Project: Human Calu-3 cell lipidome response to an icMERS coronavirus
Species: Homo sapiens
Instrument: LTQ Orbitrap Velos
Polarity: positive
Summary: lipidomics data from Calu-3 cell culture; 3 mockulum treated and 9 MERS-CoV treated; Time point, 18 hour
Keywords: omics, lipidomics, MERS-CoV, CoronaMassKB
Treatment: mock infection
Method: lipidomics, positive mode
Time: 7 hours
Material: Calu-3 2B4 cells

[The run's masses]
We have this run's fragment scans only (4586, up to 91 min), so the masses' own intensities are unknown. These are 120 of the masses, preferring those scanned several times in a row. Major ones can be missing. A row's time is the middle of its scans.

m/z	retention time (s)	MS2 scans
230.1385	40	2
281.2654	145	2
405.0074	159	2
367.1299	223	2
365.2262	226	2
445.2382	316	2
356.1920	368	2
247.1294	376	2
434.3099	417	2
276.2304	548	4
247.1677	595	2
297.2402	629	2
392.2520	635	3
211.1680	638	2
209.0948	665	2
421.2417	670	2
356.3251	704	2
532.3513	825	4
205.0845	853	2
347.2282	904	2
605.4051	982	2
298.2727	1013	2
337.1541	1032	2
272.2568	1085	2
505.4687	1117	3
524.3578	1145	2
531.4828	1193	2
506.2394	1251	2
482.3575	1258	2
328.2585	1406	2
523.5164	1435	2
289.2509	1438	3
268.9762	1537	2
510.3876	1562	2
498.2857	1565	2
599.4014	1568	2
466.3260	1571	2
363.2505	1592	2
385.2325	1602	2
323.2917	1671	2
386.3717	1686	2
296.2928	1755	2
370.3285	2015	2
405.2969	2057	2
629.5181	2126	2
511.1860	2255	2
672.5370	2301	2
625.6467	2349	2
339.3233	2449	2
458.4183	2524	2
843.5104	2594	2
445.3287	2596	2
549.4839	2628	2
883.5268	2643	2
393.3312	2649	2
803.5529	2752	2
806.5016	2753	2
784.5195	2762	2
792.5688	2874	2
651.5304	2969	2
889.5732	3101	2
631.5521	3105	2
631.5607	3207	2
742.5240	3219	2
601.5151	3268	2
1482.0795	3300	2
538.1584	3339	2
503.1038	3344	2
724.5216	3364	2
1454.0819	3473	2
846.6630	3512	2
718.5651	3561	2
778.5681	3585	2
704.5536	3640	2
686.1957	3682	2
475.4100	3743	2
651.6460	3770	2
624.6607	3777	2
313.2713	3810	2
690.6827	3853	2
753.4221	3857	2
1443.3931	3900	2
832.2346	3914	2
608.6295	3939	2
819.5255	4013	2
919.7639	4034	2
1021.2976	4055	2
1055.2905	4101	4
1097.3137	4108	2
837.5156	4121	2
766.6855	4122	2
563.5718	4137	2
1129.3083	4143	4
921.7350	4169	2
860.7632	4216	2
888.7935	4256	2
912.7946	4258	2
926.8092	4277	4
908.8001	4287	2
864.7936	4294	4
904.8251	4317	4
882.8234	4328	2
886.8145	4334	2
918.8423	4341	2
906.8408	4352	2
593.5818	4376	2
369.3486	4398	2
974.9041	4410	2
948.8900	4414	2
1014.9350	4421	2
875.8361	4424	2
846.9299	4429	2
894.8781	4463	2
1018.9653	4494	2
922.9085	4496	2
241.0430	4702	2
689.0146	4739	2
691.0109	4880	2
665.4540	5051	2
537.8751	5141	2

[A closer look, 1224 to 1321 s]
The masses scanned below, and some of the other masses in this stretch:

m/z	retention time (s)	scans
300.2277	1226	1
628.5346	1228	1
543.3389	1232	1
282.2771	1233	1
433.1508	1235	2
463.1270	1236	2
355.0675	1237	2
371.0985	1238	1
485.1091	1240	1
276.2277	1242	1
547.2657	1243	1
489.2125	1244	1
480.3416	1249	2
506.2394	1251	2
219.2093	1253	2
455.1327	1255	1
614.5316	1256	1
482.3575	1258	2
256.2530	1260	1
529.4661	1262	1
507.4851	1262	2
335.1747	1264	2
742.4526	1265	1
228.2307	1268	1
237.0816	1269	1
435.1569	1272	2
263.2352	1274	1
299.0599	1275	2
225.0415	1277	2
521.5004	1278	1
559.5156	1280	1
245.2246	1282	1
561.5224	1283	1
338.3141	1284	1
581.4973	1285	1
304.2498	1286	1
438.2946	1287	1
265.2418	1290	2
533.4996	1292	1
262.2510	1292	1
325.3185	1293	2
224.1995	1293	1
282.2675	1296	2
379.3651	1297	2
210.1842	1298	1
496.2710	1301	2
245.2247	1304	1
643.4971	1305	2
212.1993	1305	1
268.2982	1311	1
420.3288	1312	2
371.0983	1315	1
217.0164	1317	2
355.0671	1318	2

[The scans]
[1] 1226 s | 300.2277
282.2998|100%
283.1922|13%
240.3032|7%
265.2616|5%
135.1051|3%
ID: Ion formula C18H31NNaO+; adduct and structure open. This ion alone may not settle the call. Some main peaks are unassigned, so the spectrum may be mixed.

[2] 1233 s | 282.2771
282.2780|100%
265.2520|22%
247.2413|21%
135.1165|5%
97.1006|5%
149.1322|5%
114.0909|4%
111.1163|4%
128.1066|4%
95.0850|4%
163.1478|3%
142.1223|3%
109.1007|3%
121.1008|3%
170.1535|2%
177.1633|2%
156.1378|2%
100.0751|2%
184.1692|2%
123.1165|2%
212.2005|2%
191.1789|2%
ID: Tentatively the lipid FA 18:1 amide (C18H35NO, [M+H]+). Estimated probability 0.61.
Peak formulas, by exact mass: 95.0850 = C7H11+; 97.1006 = C7H13+; 100.0751 = C5H10NO+; 109.1007 = C8H13+; 111.1163 = C8H15+; 114.0909 = C6H12NO+; 121.1008 = C9H13+; 123.1165 = C9H15+; 128.1066 = C7H14NO+; 135.1165 = C10H15+; 142.1223 = C8H16NO+; 149.1322 = C11H17+; 156.1378 = C9H18NO+; 170.1535 = C10H20NO+; 184.1692 = C11H22NO+; 212.2005 = C13H26NO+; 247.2413 = C18H31+; 265.2520 = C18H33O+; 282.2780 = C18H36NO+ precursor

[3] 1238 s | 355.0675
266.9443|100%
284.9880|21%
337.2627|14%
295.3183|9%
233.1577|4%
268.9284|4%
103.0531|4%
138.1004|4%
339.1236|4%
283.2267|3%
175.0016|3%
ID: Reads as inorganic or metal-containing ion. A better scan would help confirm this. Estimated probability 0.78.

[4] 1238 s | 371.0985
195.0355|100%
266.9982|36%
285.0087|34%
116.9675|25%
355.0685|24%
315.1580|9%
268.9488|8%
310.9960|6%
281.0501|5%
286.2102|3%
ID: Reads as siloxane background ion. Estimated probability 0.95.

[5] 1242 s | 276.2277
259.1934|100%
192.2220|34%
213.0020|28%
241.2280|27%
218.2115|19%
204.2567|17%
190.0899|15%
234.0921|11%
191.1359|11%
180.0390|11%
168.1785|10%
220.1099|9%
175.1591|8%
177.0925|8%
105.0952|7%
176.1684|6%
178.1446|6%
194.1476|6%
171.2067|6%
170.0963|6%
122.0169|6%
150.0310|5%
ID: Ion formula C16H31NNaO+; adduct and structure open. This ion alone may not settle the call. Some main peaks are unassigned, so the spectrum may be mixed.

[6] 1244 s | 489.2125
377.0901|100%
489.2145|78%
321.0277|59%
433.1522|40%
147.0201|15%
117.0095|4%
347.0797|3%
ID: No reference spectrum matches. Candidate ion formulas, none certain: C28H35NaO4P+ 0.18. Precursor loses C4H8 to 433.1522.

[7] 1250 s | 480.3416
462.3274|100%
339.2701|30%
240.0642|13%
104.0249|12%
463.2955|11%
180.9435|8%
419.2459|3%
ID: Ion formula probably C24H51NO6P+. A better scan would help confirm this.

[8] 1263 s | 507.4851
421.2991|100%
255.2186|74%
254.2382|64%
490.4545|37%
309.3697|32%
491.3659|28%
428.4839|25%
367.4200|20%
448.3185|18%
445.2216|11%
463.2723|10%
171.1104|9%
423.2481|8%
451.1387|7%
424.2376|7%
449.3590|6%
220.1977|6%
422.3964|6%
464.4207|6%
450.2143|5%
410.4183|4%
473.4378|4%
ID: Ion formula probably C32H63N2O2+. A better scan would help confirm this. Some main peaks are unassigned, so the spectrum may be mixed.

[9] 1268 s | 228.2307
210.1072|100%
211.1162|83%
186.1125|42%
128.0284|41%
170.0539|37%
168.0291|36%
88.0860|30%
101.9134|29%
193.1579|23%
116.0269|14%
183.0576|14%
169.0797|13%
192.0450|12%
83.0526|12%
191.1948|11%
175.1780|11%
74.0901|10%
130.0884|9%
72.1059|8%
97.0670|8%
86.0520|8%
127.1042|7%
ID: Ion formula probably C14H30NO+. Some main peaks are unassigned, so the spectrum may be mixed.

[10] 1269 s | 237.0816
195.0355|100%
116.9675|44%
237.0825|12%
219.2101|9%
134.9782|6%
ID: Reads as inorganic or metal-containing ion. Estimated probability 0.93.

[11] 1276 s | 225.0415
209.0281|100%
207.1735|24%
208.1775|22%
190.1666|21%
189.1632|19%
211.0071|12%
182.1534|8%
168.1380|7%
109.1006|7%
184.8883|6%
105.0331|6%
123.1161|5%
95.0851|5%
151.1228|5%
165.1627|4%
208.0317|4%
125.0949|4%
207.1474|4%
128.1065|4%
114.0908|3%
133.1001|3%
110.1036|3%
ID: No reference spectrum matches. No confident formula.

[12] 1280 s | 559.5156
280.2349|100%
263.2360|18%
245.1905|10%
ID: Ion formula probably C36H67N2O2+. This ion alone may not settle the call. Some main peaks are unassigned, so the spectrum may be mixed.

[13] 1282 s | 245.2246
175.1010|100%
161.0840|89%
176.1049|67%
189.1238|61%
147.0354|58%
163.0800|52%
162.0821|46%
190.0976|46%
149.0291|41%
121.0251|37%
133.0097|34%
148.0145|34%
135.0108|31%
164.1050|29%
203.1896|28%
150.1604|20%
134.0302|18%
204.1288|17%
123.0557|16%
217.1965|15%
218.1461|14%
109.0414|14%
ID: Ion formula probably C18H29+. This ion alone may not settle the call. Some main peaks are unassigned, so the spectrum may be mixed.

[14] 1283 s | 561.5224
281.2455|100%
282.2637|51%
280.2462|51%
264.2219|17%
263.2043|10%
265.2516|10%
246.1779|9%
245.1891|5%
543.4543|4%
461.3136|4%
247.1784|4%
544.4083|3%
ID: Ion formula probably C36H67N2O2+. What was isolated is the M+2 isotope of that ion.

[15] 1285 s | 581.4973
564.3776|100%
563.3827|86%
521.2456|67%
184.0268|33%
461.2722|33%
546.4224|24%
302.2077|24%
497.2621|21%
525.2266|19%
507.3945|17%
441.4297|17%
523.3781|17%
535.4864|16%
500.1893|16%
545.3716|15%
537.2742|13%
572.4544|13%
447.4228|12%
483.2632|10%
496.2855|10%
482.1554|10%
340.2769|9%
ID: Ion formula probably C36H66N2NaO2+. This ion alone may not settle the call. Some main peaks are unassigned, so the spectrum may be mixed.

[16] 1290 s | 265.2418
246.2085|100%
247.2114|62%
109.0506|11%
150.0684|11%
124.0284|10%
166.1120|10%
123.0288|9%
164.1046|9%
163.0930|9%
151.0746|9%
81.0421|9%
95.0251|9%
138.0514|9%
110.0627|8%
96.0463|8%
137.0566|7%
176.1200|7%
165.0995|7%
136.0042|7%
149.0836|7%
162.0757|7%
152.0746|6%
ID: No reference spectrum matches. No confident formula.

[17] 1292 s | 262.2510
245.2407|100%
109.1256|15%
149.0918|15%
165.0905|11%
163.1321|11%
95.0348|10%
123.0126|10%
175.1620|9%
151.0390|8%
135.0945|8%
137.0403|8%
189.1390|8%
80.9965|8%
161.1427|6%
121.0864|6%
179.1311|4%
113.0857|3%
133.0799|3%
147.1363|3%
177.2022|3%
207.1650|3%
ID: Ion formula probably C18H32N+. A better scan would help confirm this. Some main peaks are unassigned, so the spectrum may be mixed.

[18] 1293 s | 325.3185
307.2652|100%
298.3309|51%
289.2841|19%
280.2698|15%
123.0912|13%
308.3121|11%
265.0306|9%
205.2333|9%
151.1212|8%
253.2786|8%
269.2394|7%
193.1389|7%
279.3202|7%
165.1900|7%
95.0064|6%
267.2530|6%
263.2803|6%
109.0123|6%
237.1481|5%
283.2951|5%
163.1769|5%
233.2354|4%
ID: Ion formula probably C20H41N2O+. A better scan would help confirm this. Some main peaks are unassigned, so the spectrum may be mixed.

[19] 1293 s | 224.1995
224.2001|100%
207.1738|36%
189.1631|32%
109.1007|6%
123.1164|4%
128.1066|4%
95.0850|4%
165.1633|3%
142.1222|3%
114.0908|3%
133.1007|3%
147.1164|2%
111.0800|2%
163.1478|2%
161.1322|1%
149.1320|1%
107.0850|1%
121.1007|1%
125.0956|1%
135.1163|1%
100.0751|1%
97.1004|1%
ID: Tentatively the lipid FA 14:2 amide (C14H25NO, [M+H]+). Estimated probability 0.75.
Peak formulas, by exact mass: 95.0850 = C7H11+; 109.1007 = C8H13+; 111.0800 = C7H11O+; 114.0908 = C6H12NO+; 123.1164 = C9H15+; 128.1066 = C7H14NO+; 142.1222 = C8H16NO+; 147.1164 = C11H15+; 163.1478 = C12H19+; 165.1633 = C12H21+; 189.1631 = C14H21+; 207.1738 = C14H23O+; 224.2001 = C14H26NO+ precursor

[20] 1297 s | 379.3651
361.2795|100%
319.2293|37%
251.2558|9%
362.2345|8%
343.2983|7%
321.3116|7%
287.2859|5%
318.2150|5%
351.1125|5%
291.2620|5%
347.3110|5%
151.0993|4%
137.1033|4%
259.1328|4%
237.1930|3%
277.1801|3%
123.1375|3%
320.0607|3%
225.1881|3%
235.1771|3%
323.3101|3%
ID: Ion formula probably C24H47N2O+. A better scan would help confirm this. Some main peaks are unassigned, so the spectrum may be mixed.

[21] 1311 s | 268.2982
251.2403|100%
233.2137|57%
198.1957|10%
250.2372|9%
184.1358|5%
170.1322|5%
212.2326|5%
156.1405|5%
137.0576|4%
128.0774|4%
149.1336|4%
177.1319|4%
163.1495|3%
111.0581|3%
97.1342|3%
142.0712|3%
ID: Ion formula probably C18H38N+. Some main peaks are unassigned, so the spectrum may be mixed.

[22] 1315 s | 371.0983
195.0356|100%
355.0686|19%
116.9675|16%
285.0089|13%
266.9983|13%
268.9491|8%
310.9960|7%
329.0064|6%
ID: Reads as siloxane background ion. A better scan would help confirm this. Estimated probability 0.93.

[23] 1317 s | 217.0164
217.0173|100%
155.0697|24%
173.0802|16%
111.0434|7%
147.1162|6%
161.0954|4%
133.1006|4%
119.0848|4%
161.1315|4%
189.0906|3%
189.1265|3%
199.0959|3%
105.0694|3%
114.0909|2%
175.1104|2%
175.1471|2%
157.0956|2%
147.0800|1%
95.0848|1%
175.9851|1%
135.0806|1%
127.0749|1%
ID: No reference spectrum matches. No confident formula. Low-mass fragments fit 111.0434 C6H7O2+.

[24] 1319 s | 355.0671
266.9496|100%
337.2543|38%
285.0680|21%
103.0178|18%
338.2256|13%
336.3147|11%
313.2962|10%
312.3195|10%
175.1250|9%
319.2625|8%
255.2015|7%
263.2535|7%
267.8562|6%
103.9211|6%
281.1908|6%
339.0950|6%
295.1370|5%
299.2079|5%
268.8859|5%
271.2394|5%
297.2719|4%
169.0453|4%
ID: Reads as siloxane background ion. A better scan would help confirm this. Estimated probability 0.93.

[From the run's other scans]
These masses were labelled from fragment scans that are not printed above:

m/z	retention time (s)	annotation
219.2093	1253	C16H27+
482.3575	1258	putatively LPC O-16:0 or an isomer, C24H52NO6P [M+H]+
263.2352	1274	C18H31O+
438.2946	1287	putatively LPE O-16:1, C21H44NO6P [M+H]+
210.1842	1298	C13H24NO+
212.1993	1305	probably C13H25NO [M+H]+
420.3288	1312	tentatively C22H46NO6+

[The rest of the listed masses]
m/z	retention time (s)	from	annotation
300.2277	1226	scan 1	probably C18H31NNaO+ (the spectrum may be mixed)
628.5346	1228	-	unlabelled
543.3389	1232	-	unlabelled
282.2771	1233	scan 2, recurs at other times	tentatively FA 18:1 amide, C18H35NO [M+H]+, usually a lab contaminant (perhaps background, or a peak's tail)
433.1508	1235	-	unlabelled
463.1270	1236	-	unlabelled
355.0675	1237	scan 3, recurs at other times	probably an inorganic or metal-containing ion (perhaps background, or a peak's tail)
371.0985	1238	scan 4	probably a siloxane background ion
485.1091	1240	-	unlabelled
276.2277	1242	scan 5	probably C16H31NNaO+ (the spectrum may be mixed)
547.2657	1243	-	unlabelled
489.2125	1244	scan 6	unlabelled
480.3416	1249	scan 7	tentatively C24H51NO6P+
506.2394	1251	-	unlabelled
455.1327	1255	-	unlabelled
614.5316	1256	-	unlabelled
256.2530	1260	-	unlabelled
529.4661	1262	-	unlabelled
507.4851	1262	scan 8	tentatively C32H63N2O2+ (the spectrum may be mixed)
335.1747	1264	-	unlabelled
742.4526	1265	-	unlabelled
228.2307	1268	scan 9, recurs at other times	tentatively C14H30NO+ (the spectrum may be mixed) (perhaps background, or a peak's tail)
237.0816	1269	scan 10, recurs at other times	probably an inorganic or metal-containing ion (perhaps background, or a peak's tail)
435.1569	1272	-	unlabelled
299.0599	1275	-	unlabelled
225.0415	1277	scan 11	unlabelled
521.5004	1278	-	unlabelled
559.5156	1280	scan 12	tentatively C36H67N2O2+ (the spectrum may be mixed)
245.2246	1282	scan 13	tentatively C18H29+ (the spectrum may be mixed)
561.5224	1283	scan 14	perhaps an isotope peak of C36H67N2O2+
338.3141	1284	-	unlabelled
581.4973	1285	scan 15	tentatively C36H66N2NaO2+ (the spectrum may be mixed)
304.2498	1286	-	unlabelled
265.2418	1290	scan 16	unlabelled
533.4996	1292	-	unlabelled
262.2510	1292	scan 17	tentatively C18H32N+ (the spectrum may be mixed)
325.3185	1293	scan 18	tentatively C20H41N2O+ (the spectrum may be mixed)
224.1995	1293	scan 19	tentatively FA 14:2 amide, C14H25NO [M+H]+
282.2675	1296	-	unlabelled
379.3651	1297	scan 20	tentatively C24H47N2O+ (the spectrum may be mixed)
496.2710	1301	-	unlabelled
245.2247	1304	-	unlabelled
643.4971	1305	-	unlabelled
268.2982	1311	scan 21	tentatively C18H38N+ (the spectrum may be mixed)
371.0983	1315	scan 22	probably a siloxane background ion
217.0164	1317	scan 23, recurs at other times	unlabelled (perhaps background, or a peak's tail)
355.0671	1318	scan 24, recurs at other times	probably a siloxane background ion (perhaps background, or a peak's tail)